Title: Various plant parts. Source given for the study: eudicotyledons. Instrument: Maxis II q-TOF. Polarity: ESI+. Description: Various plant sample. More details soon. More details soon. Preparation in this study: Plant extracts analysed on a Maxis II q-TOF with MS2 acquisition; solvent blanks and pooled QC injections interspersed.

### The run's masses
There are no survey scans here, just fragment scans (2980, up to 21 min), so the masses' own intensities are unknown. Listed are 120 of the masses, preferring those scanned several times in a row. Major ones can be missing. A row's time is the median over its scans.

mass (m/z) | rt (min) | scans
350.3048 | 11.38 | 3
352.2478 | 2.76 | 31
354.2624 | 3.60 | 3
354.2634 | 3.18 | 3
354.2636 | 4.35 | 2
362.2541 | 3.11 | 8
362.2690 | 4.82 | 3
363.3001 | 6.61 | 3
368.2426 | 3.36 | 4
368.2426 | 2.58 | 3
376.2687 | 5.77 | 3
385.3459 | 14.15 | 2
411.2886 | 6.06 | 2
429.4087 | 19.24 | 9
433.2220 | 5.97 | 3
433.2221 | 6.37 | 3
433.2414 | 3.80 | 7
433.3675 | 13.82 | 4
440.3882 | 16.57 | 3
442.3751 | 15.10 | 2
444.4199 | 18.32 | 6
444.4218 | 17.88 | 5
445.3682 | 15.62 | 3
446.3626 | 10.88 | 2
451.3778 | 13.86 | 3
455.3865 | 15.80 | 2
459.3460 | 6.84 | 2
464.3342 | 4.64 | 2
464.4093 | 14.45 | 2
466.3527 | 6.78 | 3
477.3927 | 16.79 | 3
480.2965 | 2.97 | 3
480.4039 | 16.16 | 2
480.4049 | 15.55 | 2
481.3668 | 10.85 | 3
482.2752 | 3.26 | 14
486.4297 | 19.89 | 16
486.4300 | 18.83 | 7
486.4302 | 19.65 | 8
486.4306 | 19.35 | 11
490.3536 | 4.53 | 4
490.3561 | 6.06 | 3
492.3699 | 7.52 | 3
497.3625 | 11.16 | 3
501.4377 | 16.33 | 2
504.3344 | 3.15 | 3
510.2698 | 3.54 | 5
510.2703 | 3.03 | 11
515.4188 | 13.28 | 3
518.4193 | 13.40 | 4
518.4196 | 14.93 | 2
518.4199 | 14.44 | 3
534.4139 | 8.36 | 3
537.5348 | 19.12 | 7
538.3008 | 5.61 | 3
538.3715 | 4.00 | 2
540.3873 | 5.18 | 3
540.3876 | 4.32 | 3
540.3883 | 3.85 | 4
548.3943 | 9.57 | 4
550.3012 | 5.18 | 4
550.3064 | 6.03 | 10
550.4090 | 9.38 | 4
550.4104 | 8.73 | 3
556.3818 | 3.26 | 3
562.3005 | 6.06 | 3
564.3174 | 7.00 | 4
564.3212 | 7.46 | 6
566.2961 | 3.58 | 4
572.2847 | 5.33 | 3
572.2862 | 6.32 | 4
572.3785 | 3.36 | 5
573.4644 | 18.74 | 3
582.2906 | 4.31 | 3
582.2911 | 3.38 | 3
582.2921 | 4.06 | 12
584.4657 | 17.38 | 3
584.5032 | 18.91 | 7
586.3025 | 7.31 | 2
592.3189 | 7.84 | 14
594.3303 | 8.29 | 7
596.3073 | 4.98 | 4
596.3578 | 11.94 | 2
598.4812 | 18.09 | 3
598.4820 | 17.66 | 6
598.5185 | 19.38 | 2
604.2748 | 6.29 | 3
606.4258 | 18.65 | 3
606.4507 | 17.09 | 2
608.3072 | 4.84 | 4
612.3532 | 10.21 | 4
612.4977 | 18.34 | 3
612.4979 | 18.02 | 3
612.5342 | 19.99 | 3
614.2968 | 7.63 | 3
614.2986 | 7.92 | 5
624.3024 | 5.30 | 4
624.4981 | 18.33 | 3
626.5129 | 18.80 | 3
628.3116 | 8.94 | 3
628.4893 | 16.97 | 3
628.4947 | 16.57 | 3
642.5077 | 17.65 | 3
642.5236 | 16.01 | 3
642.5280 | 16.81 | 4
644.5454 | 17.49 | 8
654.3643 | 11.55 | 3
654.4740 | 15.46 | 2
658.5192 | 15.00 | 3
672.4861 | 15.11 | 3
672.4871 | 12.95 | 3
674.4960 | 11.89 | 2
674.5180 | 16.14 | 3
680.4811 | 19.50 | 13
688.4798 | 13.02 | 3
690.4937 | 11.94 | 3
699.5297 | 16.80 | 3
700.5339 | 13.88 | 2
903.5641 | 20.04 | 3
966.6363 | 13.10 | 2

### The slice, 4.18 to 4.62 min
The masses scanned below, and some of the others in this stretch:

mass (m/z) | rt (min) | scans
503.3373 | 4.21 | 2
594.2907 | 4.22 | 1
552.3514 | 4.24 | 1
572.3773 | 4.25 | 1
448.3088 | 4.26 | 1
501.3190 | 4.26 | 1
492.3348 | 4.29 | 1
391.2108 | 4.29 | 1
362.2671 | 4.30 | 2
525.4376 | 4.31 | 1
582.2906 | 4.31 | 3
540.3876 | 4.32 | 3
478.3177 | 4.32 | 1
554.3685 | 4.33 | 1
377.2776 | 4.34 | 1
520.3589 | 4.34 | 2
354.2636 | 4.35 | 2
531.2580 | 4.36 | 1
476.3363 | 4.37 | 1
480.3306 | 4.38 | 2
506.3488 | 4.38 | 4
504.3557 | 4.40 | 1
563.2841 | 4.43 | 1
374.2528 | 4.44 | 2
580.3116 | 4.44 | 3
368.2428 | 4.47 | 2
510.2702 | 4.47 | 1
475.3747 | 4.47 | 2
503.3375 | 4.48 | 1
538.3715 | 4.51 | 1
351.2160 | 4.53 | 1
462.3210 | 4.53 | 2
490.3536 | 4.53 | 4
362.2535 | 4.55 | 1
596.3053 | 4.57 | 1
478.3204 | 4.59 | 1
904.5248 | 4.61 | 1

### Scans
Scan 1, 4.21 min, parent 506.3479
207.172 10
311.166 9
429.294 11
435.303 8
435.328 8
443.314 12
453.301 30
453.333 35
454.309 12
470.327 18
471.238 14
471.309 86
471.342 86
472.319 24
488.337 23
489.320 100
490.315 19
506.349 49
Mass differences fit NH3 to 489.320, H2O to 488.337, H2O + NH3 to 471.309, 2 H2O to 470.327.

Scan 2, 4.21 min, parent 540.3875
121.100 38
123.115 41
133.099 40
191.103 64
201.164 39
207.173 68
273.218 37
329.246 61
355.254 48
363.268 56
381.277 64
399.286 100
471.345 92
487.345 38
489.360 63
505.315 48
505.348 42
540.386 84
The ion is C30H54NO7+.

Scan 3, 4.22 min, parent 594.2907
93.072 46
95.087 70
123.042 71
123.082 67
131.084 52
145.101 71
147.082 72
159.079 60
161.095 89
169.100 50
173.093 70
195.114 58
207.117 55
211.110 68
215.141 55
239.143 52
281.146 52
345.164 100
Ion formula probably C30H44NO11+.
Peak assignments: 95.087 C7H11+ | 123.042 C7H7O2+ | 123.082 C8H11O+ | 131.084 C10H11+ | 145.101 C11H13+ | 159.079 C11H11O+ | 161.095 C11H13O+ | 169.100 C13H13+ | 207.117 C16H15+ | 211.110 C15H15O+ | 215.141 C15H19O+ | 239.143 C17H19O+

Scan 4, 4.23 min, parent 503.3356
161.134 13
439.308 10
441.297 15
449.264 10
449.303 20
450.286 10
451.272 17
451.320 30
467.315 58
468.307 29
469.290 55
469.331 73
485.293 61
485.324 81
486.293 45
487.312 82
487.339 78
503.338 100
Ion formula probably C30H47O6+.

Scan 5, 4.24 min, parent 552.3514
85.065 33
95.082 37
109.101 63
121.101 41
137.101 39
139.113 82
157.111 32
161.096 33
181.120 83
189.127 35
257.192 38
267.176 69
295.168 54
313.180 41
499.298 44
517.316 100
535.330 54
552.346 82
Ion formula probably C30H50NO8+. A better scan would help confirm this.
Peak assignments: 85.065 C5H9O+ | 109.101 C8H13+ | 139.113 C9H15O+ | 161.096 C11H13O+ | 181.120 C11H17O2+ | 189.127 C13H17O+ | 257.192 C18H25O+ | 267.176 C19H23O+ | 295.168 C20H23O2+ | 499.298 C30H43O6+ loss of 2 H2O + NH3 | 517.316 C30H45O7+ loss of H2O + NH3 | 535.330 C30H47O8+ loss of NH3 | 552.346 C30H50NO8+ precursor

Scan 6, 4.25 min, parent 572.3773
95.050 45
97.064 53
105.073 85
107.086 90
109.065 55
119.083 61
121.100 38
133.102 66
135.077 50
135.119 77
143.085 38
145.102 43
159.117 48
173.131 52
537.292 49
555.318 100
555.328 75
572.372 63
Ion formula probably C30H54NO9+. A better scan would help confirm this.
Peak assignments: 95.050 C6H7O+ | 97.064 C6H9O+ | 107.086 C8H11+ | 109.065 C7H9O+ | 133.102 C10H13+ | 143.085 C11H11+ | 145.102 C11H13+ | 159.117 C12H15+ | 173.131 C13H17+ | 572.372 C30H54NO9+ precursor

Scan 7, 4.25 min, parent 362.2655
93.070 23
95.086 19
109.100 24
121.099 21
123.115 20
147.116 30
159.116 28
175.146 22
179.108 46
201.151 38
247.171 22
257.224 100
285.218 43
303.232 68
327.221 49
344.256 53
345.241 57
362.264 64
Ion formula probably C22H36NO3+.
Peak assignments: 93.070 C7H9+ | 95.086 C7H11+ | 109.100 C8H13+ | 147.116 C11H15+ | 159.116 C12H15+ | 175.146 C13H19+ | 179.108 C11H15O2+ | 247.171 C16H23O2+ | 257.224 C19H29+ | 285.218 C20H29O+ loss of C2H7NO2 | 303.232 C20H31O2+ loss of C2H5NO | 344.256 C22H34NO2+ loss of H2O | 345.241 C22H33O3+ loss of NH3

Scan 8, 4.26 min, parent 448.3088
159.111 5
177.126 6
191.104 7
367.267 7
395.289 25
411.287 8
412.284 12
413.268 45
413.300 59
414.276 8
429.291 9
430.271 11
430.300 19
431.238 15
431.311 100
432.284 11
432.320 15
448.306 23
Mass differences fit H2O to 430.300, H2O + NH3 to 413.268, 2 H2O to 412.284.

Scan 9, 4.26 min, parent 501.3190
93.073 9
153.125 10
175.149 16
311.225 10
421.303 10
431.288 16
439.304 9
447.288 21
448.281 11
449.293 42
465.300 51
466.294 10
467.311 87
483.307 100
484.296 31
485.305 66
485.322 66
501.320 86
Ion formula probably C30H45O6+. A better scan would help confirm this.

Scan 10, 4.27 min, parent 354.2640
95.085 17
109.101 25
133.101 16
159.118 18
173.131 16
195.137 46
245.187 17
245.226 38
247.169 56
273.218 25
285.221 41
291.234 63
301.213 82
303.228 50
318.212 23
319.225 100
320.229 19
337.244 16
Ion C20H36NO4+, likely [M+NH4]+ of C20H32O4; structure open.
Peak assignments: 95.085 C7H11+ | 109.101 C8H13+ | 133.101 C10H13+ | 159.118 C12H15+ | 173.131 C13H17+ | 195.137 C12H19O2+ | 245.187 C17H25O+ | 245.226 C18H29+ | 273.218 C19H29O+ | 291.234 C19H31O2+ loss of CH5NO2 | 301.213 C20H29O2+ loss of 2 H2O + NH3 | 319.225 C20H31O3+ loss of H2O + NH3

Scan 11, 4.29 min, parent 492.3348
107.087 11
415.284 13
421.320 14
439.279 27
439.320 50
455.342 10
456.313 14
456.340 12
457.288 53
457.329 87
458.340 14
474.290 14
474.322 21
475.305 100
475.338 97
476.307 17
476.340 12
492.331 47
Formula only (level 4): C25H47N3O5, [M+Na]+.
Peak assignments: 107.087 C8H11+ | 415.284 C24H40NaO4+ loss of CH7N3O | 439.320 C24H43N2O5+ loss of CH4NNa | 455.342 C25H47N2O5+ loss of NNa

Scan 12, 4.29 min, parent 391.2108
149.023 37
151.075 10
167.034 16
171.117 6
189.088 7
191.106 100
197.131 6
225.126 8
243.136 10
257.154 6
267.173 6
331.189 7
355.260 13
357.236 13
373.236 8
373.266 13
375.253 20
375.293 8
Ion formula probably C22H31O6+.
Peak assignments: 149.023 C8H5O3+ | 151.075 C9H11O2+ | 167.034 C8H7O4+ | 171.117 C13H15+ | 191.106 C12H15O2+ | 197.131 C15H17+ | 225.126 C16H17O+ | 243.136 C16H19O2+ | 257.154 C17H21O2+ | 267.173 C19H23O+ | 331.189 C20H27O4+ loss of C2H4O2

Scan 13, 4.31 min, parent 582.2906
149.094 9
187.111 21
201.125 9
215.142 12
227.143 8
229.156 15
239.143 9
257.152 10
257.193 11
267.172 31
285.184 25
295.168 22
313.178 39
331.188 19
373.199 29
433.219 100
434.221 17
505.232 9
Ion C29H44NO11+, likely [M+NH4]+ of C29H40O11; structure open.
Peak assignments: 149.094 C10H13O+ | 187.111 C13H15O+ | 201.125 C14H17O+ | 215.142 C15H19O+ | 227.143 C16H19O+ | 229.156 C16H21O+ | 239.143 C17H19O+ | 257.152 C17H21O2+ | 267.172 C19H23O+ | 285.184 C19H25O2+ | 295.168 C20H23O2+ | 313.178 C20H25O3+ | 331.188 C20H27O4+ | 373.199 C22H29O5+ | 433.219 C24H33O7+

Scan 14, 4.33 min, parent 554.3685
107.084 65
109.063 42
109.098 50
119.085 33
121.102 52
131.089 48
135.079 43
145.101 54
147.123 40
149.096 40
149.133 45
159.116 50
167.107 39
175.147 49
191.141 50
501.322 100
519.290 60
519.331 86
The ion is C30H52NO8+. A better scan would help confirm this.
Peak assignments: 107.084 C8H11+ | 109.063 C7H9O+ | 119.085 C9H11+ | 135.079 C9H11O+ | 145.101 C11H13+ | 149.096 C10H13O+ | 159.116 C12H15+ | 167.107 C10H15O2+ | 175.147 C13H19+ | 191.141 C13H19O+ | 501.322 C30H45O6+ loss of 2 H2O + NH3 | 519.331 C30H47O7+ loss of H2O + NH3

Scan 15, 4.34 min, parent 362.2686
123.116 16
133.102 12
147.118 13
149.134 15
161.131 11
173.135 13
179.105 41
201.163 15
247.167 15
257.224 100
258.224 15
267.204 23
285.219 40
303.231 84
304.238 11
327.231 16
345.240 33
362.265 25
The ion is C22H36NO3+.
Peak assignments: 133.102 C10H13+ | 147.118 C11H15+ | 179.105 C11H15O2+ | 201.163 C15H21+ | 247.167 C16H23O2+ | 257.224 C19H29+ | 258.224 C18H28N+ | 285.219 C20H29O+ loss of C2H7NO2 | 303.231 C20H31O2+ loss of C2H5NO | 327.231 C22H31O2+ loss of H2O + NH3 | 345.240 C22H33O3+ loss of NH3 | 362.265 C22H36NO3+ precursor

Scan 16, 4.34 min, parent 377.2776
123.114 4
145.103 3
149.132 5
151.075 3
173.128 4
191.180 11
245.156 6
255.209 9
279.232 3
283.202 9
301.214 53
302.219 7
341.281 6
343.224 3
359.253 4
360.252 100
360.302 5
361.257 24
Ion formula probably C22H37N2O3+.
Peak assignments: 283.202 C15H27N2O3+ loss of C7H10 | 301.214 C20H29O2+ loss of C2H8N2O | 360.252 C22H34NO3+ loss of NH3

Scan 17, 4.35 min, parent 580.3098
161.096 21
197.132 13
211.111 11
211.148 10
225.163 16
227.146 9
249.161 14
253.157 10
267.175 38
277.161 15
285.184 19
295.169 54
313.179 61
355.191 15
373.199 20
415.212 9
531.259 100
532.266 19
Ion C30H46NO10+, likely [M+NH4]+ of C30H42O10; structure open.
Peak assignments: 161.096 C11H13O+ | 197.132 C15H17+ | 211.111 C15H15O+ | 211.148 C16H19+ | 225.163 C17H21+ | 249.161 C19H21+ | 253.157 C18H21O+ | 267.175 C19H23O+ | 285.184 C19H25O2+ | 295.169 C20H23O2+ | 313.179 C20H25O3+ | 355.191 C22H27O4+ | 373.199 C22H29O5+ | 415.212 C24H31O6+ | 531.259 C29H39O9+

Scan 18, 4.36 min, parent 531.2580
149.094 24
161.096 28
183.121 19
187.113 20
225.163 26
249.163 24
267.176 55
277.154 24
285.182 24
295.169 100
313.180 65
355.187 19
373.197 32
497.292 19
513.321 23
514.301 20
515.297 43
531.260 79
Ion formula probably C29H39O9+.
Peak assignments: 161.096 C11H13O+ | 187.113 C13H15O+ | 225.163 C17H21+ | 249.163 C19H21+ | 267.176 C19H23O+ | 285.182 C19H25O2+ | 295.169 C20H23O2+ | 313.180 C20H25O3+ | 355.187 C22H27O4+ | 373.197 C22H29O5+ | 531.260 C29H39O9+ precursor

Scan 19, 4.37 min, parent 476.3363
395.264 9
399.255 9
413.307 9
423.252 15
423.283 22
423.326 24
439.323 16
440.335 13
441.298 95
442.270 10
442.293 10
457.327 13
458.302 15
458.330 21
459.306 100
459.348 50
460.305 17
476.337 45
Ion formula probably C28H46NO5+.
Peak assignments: 399.255 C25H35O4+ | 413.307 C27H41O3+ loss of CH5NO2 | 441.298 C28H41O4+ loss of H2O + NH3 | 442.293 C27H40NO4+ | 458.330 C28H44NO4+ loss of H2O | 459.306 C28H43O5+ loss of NH3 | 460.305 C27H42NO5+ loss of CH4 | 476.337 C28H46NO5+ precursor

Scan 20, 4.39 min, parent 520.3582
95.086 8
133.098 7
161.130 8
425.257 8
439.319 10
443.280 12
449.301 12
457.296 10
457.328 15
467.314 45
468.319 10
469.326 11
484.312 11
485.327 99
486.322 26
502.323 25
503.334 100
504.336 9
Ion formula probably C30H50NO6+. A better scan would help confirm this.
Peak assignments: 95.086 C7H11+ | 439.319 C29H43O3+ | 443.280 C27H39O5+ | 449.301 C30H41O3+ | 457.296 C28H41O5+ | 457.328 C29H45O4+ loss of CH5NO2 | 467.314 C30H43O4+ loss of 2 H2O + NH3 | 485.327 C30H45O5+ loss of H2O + NH3 | 486.322 C29H44NO5+ | 503.334 C30H47O6+ loss of NH3

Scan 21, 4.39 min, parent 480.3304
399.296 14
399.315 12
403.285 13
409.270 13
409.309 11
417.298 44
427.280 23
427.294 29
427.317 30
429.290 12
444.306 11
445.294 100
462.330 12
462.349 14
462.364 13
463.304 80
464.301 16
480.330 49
Ion formula probably C27H46NO6+.
Peak assignments: 403.285 C25H39O4+ loss of C2H7NO2 | 409.270 C27H37O3+ | 417.298 C26H41O4+ loss of CH5NO2 | 427.280 C27H39O4+ loss of 2 H2O + NH3 | 444.306 C27H42NO4+ loss of 2 H2O | 445.294 C27H41O5+ loss of H2O + NH3 | 463.304 C27H43O6+ loss of NH3 | 464.301 C26H42NO6+ loss of CH4 | 480.330 C27H46NO6+ precursor

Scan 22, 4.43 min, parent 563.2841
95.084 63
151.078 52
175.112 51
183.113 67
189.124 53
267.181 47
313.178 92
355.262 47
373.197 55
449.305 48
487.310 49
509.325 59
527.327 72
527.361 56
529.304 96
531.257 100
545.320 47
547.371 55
The ion is C30H43O10+. This ion alone may not settle the call.
Peak assignments: 95.084 C7H11+ | 175.112 C12H15O+ | 267.181 C12H27O6+ | 313.178 C20H25O3+ | 355.262 C24H35O2+ | 373.197 C22H29O5+ | 531.257 C29H39O9+ loss of CH4O

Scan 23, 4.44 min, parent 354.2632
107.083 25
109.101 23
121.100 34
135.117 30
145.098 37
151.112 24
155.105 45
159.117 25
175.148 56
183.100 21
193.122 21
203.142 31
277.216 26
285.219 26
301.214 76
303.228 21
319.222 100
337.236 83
Ion C20H36NO4+, likely [M+NH4]+ of C20H32O4; structure open.
Peak assignments: 109.101 C8H13+ | 151.112 C10H15O+ | 155.105 C9H15O2+ | 159.117 C12H15+ | 175.148 C13H19+ | 183.100 C10H15O3+ | 193.122 C12H17O2+ | 277.216 C18H29O2+ loss of C2H7NO2 | 301.214 C20H29O2+ loss of 2 H2O + NH3 | 319.222 C20H31O3+ loss of H2O + NH3 | 337.236 C20H33O4+ loss of NH3

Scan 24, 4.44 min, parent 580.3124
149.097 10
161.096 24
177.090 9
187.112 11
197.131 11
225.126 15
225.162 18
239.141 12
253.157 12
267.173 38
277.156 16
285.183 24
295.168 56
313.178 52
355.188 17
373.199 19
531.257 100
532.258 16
Ion C30H46NO10+, likely [M+NH4]+ of C30H42O10; structure open. Likely class: Prenol lipids.
Peak assignments: 149.097 C10H13O+ | 161.096 C11H13O+ | 177.090 C11H13O2+ | 187.112 C13H15O+ | 197.131 C15H17+ | 225.126 C16H17O+ | 225.162 C17H21+ | 239.141 C17H19O+ | 253.157 C18H21O+ | 267.173 C19H23O+ | 277.156 C20H21O+ | 285.183 C19H25O2+ | 295.168 C20H23O2+ | 313.178 C20H25O3+ | 355.188 C22H27O4+ | 373.199 C22H29O5+ | 531.257 C29H39O9+

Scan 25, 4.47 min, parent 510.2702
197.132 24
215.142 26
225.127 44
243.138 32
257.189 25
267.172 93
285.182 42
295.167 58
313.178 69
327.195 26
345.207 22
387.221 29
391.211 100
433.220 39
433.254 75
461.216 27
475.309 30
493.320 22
Ion formula probably C26H40NO9+.
Peak assignments: 197.132 C15H17+ | 215.142 C15H19O+ | 225.127 C16H17O+ | 243.138 C16H19O2+ | 257.189 C18H25O+ | 267.172 C19H23O+ | 285.182 C19H25O2+ | 313.178 C20H25O3+ | 327.195 C21H27O3+ | 345.207 C21H29O4+ | 391.211 C22H31O6+ | 433.220 C24H33O7+ loss of C2H7NO2 | 433.254 C25H37O6+ loss of CH3NO3 | 461.216 C25H33O8+

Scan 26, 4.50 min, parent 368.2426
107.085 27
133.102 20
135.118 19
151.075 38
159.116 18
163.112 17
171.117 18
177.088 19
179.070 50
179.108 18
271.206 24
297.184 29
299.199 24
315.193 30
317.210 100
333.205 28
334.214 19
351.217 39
Ion formula probably C20H34NO5+.
Peak assignments: 107.085 C8H11+ | 133.102 C10H13+ | 151.075 C9H11O2+ | 159.116 C12H15+ | 163.112 C11H15O+ | 171.117 C13H15+ | 179.070 C10H11O3+ | 179.108 C11H15O2+ | 271.206 C19H27O+ | 297.184 C20H25O2+ | 315.193 C20H27O3+ loss of 2 H2O + NH3 | 333.205 C20H29O4+ loss of H2O + NH3 | 351.217 C20H31O5+ loss of NH3

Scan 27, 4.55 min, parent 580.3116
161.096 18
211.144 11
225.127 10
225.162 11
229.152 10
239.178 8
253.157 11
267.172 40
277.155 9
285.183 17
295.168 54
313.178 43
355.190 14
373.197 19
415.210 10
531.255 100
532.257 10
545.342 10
Ion C30H46NO10+, likely [M+NH4]+ of C30H42O10; structure open. Likely class: Prenol lipids.
Peak assignments: 161.096 C11H13O+ | 225.127 C16H17O+ | 225.162 C17H21+ | 239.178 C18H23+ | 253.157 C18H21O+ | 267.172 C19H23O+ | 285.183 C19H25O2+ | 295.168 C20H23O2+ | 313.178 C20H25O3+ | 355.190 C22H27O4+ | 373.197 C22H29O5+ | 415.210 C24H31O6+ | 531.255 C29H39O9+

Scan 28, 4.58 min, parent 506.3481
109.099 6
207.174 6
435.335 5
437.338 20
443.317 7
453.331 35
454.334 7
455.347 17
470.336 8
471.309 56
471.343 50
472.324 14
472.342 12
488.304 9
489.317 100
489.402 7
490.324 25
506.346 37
Ion formula probably C29H48NO6+.
Peak assignments: 109.099 C8H13+ | 207.174 C14H23O+ | 443.317 C28H43O4+ loss of CH5NO2 | 471.309 C29H43O5+ loss of H2O + NH3 | 489.317 C29H45O6+ loss of NH3 | 506.346 C29H48NO6+ precursor

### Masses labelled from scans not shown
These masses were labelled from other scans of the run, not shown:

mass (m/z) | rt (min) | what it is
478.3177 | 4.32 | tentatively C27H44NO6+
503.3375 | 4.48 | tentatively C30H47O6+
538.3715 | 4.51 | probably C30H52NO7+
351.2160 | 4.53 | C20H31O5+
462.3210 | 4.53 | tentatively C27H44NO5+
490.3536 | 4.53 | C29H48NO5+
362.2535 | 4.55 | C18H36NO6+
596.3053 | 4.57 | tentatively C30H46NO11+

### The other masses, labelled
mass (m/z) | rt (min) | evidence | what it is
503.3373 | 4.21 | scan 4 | tentatively C30H47O6+
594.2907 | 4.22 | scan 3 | tentatively C30H44NO11+
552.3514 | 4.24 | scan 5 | tentatively C30H50NO8+
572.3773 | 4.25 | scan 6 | tentatively C30H54NO9+
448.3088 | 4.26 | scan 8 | unassigned
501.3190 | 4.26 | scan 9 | tentatively C30H45O6+
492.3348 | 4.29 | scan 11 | probably C25H47N3O5 [M+Na]+
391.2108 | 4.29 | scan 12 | tentatively C22H31O6+
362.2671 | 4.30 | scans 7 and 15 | tentatively C22H36NO3+
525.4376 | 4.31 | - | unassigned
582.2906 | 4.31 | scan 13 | probably C29H40O11 [M+NH4]+
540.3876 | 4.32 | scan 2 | probably C30H54NO7+
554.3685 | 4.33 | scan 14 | probably C30H52NO8+
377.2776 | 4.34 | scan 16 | tentatively C22H37N2O3+
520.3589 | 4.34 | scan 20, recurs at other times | tentatively C30H50NO6+ (perhaps background, or a peak's tail)
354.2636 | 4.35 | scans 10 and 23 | probably C20H32O4 [M+NH4]+
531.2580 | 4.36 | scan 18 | tentatively C29H39O9+
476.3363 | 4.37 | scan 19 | tentatively C28H46NO5+
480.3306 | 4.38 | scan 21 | tentatively C27H46NO6+
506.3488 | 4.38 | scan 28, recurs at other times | tentatively C29H48NO6+ (perhaps background, or a peak's tail)
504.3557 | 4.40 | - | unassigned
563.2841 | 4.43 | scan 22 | probably C30H43O10+
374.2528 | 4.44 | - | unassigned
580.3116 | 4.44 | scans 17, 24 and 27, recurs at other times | probably C30H42O10 [M+NH4]+ (perhaps background, or a peak's tail)
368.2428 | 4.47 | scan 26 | tentatively C20H34NO5+
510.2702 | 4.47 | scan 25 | tentatively C26H40NO9+
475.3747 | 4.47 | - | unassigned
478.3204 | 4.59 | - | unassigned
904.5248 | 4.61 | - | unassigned